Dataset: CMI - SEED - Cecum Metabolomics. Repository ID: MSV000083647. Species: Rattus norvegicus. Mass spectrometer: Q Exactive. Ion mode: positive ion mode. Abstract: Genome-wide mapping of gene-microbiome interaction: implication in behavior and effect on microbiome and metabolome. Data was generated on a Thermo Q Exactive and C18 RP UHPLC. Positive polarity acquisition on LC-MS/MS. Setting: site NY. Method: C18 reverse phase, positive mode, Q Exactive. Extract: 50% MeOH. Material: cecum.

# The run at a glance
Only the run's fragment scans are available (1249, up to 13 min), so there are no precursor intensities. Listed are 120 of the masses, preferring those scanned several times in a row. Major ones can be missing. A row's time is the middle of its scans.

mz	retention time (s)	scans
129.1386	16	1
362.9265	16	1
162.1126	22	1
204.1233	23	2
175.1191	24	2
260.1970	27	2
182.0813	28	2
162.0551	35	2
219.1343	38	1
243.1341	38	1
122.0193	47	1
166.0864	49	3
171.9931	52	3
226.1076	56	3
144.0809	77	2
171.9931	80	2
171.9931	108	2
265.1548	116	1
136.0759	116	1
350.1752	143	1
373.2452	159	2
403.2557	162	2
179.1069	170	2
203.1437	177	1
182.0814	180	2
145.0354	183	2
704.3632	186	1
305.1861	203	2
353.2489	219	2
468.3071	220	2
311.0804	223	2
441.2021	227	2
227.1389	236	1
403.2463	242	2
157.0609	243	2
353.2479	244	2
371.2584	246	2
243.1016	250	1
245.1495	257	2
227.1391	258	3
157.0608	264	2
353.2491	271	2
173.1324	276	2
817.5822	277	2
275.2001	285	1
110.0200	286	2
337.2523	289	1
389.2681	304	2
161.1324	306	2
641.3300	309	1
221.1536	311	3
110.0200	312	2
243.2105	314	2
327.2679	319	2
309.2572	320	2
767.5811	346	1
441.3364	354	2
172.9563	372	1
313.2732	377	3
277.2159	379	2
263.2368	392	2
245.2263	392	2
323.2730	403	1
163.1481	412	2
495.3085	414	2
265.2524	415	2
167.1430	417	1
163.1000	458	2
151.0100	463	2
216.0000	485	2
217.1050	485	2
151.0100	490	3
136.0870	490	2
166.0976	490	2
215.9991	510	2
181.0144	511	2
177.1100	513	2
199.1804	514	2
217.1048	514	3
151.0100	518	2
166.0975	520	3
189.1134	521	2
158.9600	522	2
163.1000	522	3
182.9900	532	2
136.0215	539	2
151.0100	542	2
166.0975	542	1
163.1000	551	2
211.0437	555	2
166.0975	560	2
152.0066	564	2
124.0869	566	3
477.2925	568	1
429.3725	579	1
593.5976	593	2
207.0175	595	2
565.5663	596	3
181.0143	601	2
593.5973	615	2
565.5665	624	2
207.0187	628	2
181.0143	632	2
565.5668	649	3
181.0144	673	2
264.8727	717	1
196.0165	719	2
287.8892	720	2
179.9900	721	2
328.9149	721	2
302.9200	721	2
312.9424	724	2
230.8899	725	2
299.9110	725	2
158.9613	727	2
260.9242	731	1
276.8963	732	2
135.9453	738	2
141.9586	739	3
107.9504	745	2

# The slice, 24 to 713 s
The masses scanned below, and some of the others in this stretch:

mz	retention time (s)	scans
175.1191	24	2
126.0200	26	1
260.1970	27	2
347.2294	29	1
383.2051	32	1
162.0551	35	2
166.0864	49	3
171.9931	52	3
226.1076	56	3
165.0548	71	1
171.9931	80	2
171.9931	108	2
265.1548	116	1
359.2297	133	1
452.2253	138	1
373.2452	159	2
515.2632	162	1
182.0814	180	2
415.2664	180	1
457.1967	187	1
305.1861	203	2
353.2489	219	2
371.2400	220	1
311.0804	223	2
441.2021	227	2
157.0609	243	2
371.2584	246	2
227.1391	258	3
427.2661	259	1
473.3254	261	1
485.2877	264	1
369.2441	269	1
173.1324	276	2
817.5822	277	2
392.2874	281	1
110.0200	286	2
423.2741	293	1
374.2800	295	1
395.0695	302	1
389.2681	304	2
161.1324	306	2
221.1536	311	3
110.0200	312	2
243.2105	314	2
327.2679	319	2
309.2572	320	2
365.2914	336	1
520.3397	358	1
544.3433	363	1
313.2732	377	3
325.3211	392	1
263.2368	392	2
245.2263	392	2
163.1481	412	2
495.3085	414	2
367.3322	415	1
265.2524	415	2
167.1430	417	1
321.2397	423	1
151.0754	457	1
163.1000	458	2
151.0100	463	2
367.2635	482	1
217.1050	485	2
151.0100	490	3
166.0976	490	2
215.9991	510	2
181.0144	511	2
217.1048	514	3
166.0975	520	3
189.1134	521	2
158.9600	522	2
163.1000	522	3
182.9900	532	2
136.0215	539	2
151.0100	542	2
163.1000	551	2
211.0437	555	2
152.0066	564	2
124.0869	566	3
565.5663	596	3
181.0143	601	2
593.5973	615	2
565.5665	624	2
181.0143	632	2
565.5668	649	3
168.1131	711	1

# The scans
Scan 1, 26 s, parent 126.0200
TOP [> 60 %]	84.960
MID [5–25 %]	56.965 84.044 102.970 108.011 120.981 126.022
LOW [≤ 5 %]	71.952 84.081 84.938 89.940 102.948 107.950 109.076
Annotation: C2H8NO3S+; most likely C2H7NO3S as [M+H]+. No structure assigned. Much of the strong signal is not assigned to this ion.

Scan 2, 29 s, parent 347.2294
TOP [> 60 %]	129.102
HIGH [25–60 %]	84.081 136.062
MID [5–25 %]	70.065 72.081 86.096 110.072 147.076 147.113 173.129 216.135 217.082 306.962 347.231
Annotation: [M+H]+ of C15H30N4O5; a weak lead is Leu-Lys-Ser, CC(C)CC(N)C(=O)NC(CCCCN)C(=O)NC(CO)C(=O)O or something close to it. (p = 0.51). Likely class: Polypeptides.
Peak formulas, by exact mass: 70.065 C4H8N+ | 72.081 C4H10N+ | 84.081 C5H10N+ | 86.096 C5H12N+ | 110.072 C5H8N3+ | 129.102 C6H13N2O+ | 147.076 C5H11N2O3+ | 147.113 C6H15N2O2+ | 173.129 C8H17N2O2+ | 216.135 C9H18N3O3+ | 217.082 C8H13N2O5+ | 347.231 C15H31N4O5+ precursor

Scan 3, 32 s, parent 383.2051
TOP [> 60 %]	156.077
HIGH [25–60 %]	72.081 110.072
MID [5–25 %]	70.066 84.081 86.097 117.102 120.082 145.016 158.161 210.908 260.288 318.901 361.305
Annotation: Tentative composition C16H27N6O5+. (p = 0.61).
Peak formulas, by exact mass: 70.066 C4H8N+ | 72.081 C4H10N+ | 84.081 C5H10N+ | 86.097 C5H12N+ | 110.072 C5H8N3+ | 117.102 C5H13N2O+ | 120.082 C8H10N+ | 156.077 C6H10N3O2+

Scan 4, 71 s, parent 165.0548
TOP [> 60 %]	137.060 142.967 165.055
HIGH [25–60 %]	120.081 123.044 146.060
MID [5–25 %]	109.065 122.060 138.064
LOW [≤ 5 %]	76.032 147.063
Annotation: Mass differences fit CO to 137.060, C2H2O to 123.044. Low-mass fragments fit 123.044 C7H7O2+, 109.065 C7H9O+.

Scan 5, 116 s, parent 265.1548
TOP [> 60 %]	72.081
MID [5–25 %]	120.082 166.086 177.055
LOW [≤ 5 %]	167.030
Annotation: [M+H]+ of C14H20N2O3; a weak lead is Valylphenylalanine, CC(C)C(N)C(=O)NC(Cc1ccccc1)C(=O)O or something close to it. (p = 0.65). Likely class: Carboxylic acids and derivatives.
Peak formulas, by exact mass: 72.081 C4H10N+ | 120.082 C8H10N+ | 166.086 C9H12NO2+ | 177.055 C10H9O3+

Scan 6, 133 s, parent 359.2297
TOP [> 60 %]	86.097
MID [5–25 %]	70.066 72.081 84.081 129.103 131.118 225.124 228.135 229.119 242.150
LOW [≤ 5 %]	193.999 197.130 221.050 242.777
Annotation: [M+H]+ of C16H30N4O5; a weak lead is Ile-Gln-Val, CCC(C)C(N)C(=O)NC(CCC(N)=O)C(=O)NC(C(=O)O)C(C)C or something close to it. (p = 0.52).
Ranked candidates for C16H30N4O5 [M+H]+: Ile-Gln-Val, CCC(C)C(N)C(=O)NC(CCC(N)=O)C(=O)NC(C(=O)O)C(C)C (38%) | Leu-Gln-Val, CC(C)CC(N)C(=O)NC(CCC(N)=O)C(=O)NC(C(=O)O)C(C)C (11%) | something else (51%)
Peak formulas, by exact mass: 70.066 C4H8N+ | 72.081 C4H10N+ | 84.081 C5H10N+ | 86.097 C5H12N+ | 129.103 C6H13N2O+ | 131.118 C6H15N2O+ | 225.124 C11H17N2O3+ | 229.119 C10H17N2O4+ | 242.150 C11H20N3O3+

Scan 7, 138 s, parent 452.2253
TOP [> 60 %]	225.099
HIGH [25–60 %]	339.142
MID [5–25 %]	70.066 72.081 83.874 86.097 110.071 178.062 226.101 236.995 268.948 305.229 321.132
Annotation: Low-mass fragments fit 110.071 C5H8N3+, 86.097 C5H12N+, 72.081 C4H10N+, 70.066 C4H8N+.

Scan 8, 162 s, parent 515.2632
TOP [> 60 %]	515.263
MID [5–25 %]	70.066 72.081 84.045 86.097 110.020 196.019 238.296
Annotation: [M+Na]+ of C28H36N4O4; a weak lead is O=C1C2c3cc(ccc3OC2c2ccc(O)cc2)C2CC(O)=NCCCN1CCCCNCCCN2 or something close to it. Another ion of the same compound would help confirm this. (p = 0.51).
Peak formulas, by exact mass: 70.066 C4H8N+ | 72.081 C4H10N+ | 84.045 C4H6NO+ | 86.097 C5H12N+ | 515.263 C28H36N4NaO4+ precursor

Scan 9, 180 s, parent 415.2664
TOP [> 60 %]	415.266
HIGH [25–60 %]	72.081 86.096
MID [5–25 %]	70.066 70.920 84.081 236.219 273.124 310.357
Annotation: Low-mass fragments fit 86.096 C5H12N+, 84.081 C5H10N+, 72.081 C4H10N+, 70.066 C4H8N+. Often a marker: 86.096 (leucine or isoleucine immonium), 70.066 (proline immonium); isomers are possible.

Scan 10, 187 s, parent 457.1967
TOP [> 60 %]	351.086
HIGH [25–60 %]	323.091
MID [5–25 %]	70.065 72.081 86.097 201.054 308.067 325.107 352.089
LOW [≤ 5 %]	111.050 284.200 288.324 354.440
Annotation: Tentative composition C24H29N2O7+. Much of the strong signal is not assigned to this ion.

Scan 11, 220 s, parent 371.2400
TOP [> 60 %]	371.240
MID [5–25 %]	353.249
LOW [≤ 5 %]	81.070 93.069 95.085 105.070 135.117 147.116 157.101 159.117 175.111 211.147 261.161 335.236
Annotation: Low-mass fragments fit 159.117 C12H15+, 157.101 C12H13+, 147.116 C11H15+, 135.117 C10H15+, 105.070 C8H9+, 95.085 C7H11+, 93.069 C7H9+, 81.070 C6H9+.

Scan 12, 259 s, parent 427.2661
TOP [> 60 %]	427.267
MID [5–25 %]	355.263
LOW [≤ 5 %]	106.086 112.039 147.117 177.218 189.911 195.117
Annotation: Low-mass fragments fit 147.117 C11H15+, 112.039 C5H6NO2+, 106.086 C4H12NO2+.

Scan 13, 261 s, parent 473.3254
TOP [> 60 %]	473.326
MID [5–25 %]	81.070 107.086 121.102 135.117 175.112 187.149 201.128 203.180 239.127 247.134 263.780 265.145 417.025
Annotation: Tentative composition C29H45O5+. A better scan would help confirm this. (p = 0.79).
Peak formulas, by exact mass: 81.070 C6H9+ | 107.086 C8H11+ | 121.102 C9H13+ | 135.117 C10H15+ | 175.112 C12H15O+ | 201.128 C14H17O+ | 203.180 C15H23+ | 239.127 C13H19O4+ | 247.134 C15H19O3+ | 473.326 C29H45O5+ precursor

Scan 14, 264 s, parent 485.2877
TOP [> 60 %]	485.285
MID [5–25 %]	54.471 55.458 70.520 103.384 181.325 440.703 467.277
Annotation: Tentative composition C27H42NaO6+. A better scan would help confirm this.

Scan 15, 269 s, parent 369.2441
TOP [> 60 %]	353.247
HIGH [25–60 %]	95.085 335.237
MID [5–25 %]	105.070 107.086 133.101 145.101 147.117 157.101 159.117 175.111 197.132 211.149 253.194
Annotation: Low-mass fragments fit 159.117 C12H15+, 157.101 C12H13+, 147.117 C11H15+, 145.101 C11H13+, 133.101 C10H13+, 107.086 C8H11+, 105.070 C8H9+, 95.085 C7H11+.

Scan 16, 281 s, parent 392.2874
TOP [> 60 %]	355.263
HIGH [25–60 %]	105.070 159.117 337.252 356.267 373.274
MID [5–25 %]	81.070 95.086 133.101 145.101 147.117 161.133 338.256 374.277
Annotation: C24H39O4+; most likely C24H38O4 as [M+H]+. No structure assigned. (p = 0.76) Likely class: Steroids and steroid derivatives. The selected precursor is its M+1 isotope peak.

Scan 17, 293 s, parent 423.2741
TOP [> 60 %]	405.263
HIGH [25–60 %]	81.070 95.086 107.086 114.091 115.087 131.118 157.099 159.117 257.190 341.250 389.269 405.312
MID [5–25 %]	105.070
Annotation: Mass differences fit H2O to 405.263. Low-mass fragments fit 159.117 C12H15+, 131.118 C6H15N2O+, 115.087 C5H11N2O+, 114.091 C6H12NO+, 107.086 C8H11+, 105.070 C8H9+, 95.086 C7H11+, 81.070 C6H9+.

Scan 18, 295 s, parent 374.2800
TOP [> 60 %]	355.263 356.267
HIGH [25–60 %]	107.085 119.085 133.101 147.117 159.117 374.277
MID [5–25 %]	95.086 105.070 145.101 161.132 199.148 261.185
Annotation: Low-mass fragments fit 161.132 C12H17+, 159.117 C12H15+, 147.117 C11H15+, 145.101 C11H13+, 133.101 C10H13+, 119.085 C9H11+, 107.085 C8H11+, 105.070 C8H9+, 95.086 C7H11+.

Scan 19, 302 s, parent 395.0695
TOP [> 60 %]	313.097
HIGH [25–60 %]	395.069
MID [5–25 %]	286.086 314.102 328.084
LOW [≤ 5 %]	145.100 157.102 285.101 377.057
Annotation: [M+H]+ of C20H14N2O5S; best candidate, uncertain: 1-amino-4-anilino-9,10-dioxoanthracene-2-sulfonic acid, Nc1c(S(=O)(=O)O)cc(Nc2ccccc2)c2c1C(=O)c1ccccc1C2=O. (p = 0.67).
Ranked candidates for C20H14N2O5S [M+H]+: 1-amino-4-anilino-9,10-dioxoanthracene-2-sulfonic acid, Nc1c(S(=O)(=O)O)cc(Nc2ccccc2)c2c1C(=O)c1ccccc1C2=O (67%) | O=c1c2c([nH]c3ccccc13)Cc1c([nH]c3cccc(S(=O)(=O)O)c3c1=O)C2 (8%) | 1,3-diamino-9,10-dioxo-4-phenylanthracene-2-sulfonic acid, Nc1c2c(c(-c3ccccc3)c(N)c1S(=O)(=O)O)C(=O)c1ccccc1C2=O (3%) | something else (22%)
Peak formulas, by exact mass: 286.086 C19H12NO2+ | 313.097 C20H13N2O2+ | 328.084 C20H12N2O3+• | 395.069 C20H15N2O5S+ precursor

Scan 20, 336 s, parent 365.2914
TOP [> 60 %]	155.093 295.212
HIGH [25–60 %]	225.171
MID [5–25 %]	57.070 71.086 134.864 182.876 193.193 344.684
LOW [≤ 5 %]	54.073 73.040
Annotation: Tentative formulas, best first: C20H37N4O2+, score 0.63. If right, neutral C20H36N4O2, [M+H]+. Under C20H37N4O2+: assigned ions: 295.212 C15H27N4O2+, 225.171 C11H21N4O+, 155.093 C6H11N4O+, 73.040 C2H5N2O+, 71.086 C5H11+, 57.070 C4H9+.

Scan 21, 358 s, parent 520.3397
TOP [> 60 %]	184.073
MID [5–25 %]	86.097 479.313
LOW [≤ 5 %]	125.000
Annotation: Probably LPC 18:2, C26H50NO7P, as [M+H]+. (p = 0.82).
Peak formulas, by exact mass: 86.097 C5H12N+ | 184.073 C5H15NO4P+ | 479.313 C24H48O7P+

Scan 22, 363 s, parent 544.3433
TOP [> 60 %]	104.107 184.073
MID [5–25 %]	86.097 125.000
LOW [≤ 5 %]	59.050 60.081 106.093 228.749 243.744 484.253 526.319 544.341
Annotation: Low-mass fragments fit 104.107 C5H14NO+, 86.097 C5H12N+. Often a marker: 104.107 (choline); isomers are possible. Tentative formulas, best first: C35H46NO4+, score 0.18.

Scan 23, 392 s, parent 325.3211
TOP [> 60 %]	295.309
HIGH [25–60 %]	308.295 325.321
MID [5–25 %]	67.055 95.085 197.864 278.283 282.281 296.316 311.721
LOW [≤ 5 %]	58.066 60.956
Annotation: Ion formula C20H41N2O+; adduct and structure open.

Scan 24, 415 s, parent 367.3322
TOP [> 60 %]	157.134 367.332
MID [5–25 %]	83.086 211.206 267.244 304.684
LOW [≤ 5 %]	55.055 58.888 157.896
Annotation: Tentative formulas, best first: C22H43N2O2+, score 0.87. If right, neutral C22H42N2O2, [M+H]+. Under C22H43N2O2+: fragment formulas: 267.244 C16H31N2O+, 211.206 C14H27O+, 157.134 C8H17N2O+, 83.086 C6H11+, 55.055 C4H7+.

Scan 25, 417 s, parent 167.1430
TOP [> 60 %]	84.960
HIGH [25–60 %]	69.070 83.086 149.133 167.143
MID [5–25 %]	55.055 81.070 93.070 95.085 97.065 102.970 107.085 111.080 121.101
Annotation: Ion formula C11H19O+; adduct and structure open. (p = 1.00).
Peak formulas, by exact mass: 55.055 C4H7+ | 69.070 C5H9+ | 81.070 C6H9+ | 83.086 C6H11+ | 93.070 C7H9+ | 95.085 C7H11+ | 97.065 C6H9O+ | 107.085 C8H11+ | 111.080 C7H11O+ | 121.101 C9H13+ | 149.133 C11H17+ | 167.143 C11H19O+ precursor

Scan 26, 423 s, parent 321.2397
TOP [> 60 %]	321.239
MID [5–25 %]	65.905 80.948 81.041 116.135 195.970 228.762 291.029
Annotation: Tentative composition C18H34NaO3+. Another ion of the same compound would help confirm this.

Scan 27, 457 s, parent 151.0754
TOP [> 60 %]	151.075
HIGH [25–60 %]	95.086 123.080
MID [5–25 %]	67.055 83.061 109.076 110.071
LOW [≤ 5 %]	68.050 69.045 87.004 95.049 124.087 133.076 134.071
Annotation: Ion formula C9H11O2+; adduct and structure open. A better scan would help confirm this. (p = 0.98).
Ranked candidates for C9H10O2 [M+H]+: 2-Ethyl-4-(2-furanyl)-2-propenal, CCC(C=O)=Cc1ccco1 (11%) | 2-methyl-3-(3-methylfuran-2-yl)prop-2-enal, CC(C=O)=Cc1occc1C (5%) | something else (84%)
Peak formulas, by exact mass: 67.055 C5H7+ | 95.049 C6H7O+ | 95.086 C7H11+ | 123.080 C8H11O+ | 151.075 C9H11O2+ precursor

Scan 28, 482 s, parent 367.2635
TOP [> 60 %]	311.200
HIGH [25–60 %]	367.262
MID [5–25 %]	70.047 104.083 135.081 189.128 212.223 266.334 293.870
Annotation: Tentative composition C25H35O2+. (p = 0.66).
Peak formulas, by exact mass: 135.081 C9H11O+ | 189.128 C13H17O+ | 311.200 C21H27O2+ | 367.262 C25H35O2+ precursor

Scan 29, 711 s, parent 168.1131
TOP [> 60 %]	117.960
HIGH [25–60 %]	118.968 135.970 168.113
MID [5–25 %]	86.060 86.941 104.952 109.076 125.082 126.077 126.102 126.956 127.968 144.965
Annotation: C8H14N3O+; most likely C8H13N3O as [M+H]+. No structure assigned. Much of the strong signal is not assigned to this ion.

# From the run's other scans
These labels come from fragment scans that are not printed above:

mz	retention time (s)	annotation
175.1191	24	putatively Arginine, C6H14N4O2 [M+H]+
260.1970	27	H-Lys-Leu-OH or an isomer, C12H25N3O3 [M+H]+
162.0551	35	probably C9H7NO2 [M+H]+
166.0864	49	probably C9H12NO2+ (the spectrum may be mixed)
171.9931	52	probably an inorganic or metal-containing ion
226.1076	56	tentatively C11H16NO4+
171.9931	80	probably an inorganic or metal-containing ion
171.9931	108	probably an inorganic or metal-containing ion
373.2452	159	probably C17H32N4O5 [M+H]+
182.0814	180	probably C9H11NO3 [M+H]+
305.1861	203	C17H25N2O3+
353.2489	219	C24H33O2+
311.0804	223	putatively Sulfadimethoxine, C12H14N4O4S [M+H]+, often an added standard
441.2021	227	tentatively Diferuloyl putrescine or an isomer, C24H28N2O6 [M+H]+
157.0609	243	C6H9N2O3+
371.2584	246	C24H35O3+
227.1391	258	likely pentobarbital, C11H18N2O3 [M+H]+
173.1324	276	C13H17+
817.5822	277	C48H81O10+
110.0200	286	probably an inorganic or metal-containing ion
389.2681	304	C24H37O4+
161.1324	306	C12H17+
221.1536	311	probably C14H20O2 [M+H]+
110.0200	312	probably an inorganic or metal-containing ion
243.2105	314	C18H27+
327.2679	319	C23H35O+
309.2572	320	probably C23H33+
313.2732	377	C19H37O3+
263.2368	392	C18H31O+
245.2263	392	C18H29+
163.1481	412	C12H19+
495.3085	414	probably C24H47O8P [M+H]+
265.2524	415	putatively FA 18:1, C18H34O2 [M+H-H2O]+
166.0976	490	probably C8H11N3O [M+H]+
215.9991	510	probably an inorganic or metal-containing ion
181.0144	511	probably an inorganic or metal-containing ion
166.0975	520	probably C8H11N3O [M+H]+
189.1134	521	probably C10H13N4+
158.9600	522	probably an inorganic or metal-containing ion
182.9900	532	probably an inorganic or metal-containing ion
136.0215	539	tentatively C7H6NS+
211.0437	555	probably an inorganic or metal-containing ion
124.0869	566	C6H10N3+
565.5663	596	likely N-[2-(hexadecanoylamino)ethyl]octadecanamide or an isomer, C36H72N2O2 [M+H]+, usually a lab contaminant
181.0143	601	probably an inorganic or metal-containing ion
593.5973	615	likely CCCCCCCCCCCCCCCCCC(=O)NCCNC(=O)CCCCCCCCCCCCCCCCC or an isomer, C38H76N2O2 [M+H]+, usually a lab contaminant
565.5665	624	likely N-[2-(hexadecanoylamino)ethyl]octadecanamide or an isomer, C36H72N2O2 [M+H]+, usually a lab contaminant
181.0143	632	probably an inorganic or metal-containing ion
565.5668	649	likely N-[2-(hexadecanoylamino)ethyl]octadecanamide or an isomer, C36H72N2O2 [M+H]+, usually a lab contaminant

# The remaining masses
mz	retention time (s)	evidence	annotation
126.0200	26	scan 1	probably C2H7NO3S [M+H]+ (the spectrum may be mixed)
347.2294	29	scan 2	tentatively Leu-Lys-Ser or an isomer, C15H30N4O5 [M+H]+
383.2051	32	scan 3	tentatively C16H27N6O5+
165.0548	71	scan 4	unknown
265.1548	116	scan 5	tentatively Valylphenylalanine or an isomer, C14H20N2O3 [M+H]+
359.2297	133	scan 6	tentatively Ile-Gln-Val or an isomer, C16H30N4O5 [M+H]+
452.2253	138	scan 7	unknown
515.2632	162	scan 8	tentatively O=C1C2c3cc(ccc3OC2c2ccc(O)cc2)C2CC(O)=NCCCN1CCCCNCCCN2 or an isomer, C28H36N4O4 [M+Na]+
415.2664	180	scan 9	unknown
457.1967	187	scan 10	tentatively C24H29N2O7+ (the spectrum may be mixed)
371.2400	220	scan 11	unknown
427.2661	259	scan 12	unknown
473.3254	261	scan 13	tentatively C29H45O5+
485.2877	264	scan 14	tentatively C27H42NaO6+
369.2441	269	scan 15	unknown
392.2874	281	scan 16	perhaps an isotope peak of C24H39O4+
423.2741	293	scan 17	unknown
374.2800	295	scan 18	unknown
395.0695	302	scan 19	tentatively 1-amino-4-anilino-9,10-dioxoanthracene-2-sulfonic acid, C20H14N2O5S [M+H]+
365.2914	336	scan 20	unknown
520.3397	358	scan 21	likely LPC 18:2, C26H50NO7P [M+H]+
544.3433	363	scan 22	unknown
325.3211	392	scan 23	probably C20H41N2O+
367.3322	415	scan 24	unknown
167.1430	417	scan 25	C11H19O+
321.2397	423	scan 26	tentatively C18H34NaO3+
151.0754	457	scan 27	probably C9H11O2+
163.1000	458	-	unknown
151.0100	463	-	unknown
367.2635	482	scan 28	tentatively C25H35O2+
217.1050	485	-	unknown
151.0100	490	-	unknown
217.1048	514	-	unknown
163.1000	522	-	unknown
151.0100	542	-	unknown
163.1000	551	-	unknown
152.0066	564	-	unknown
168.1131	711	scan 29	probably C8H13N3O [M+H]+ (the spectrum may be mixed)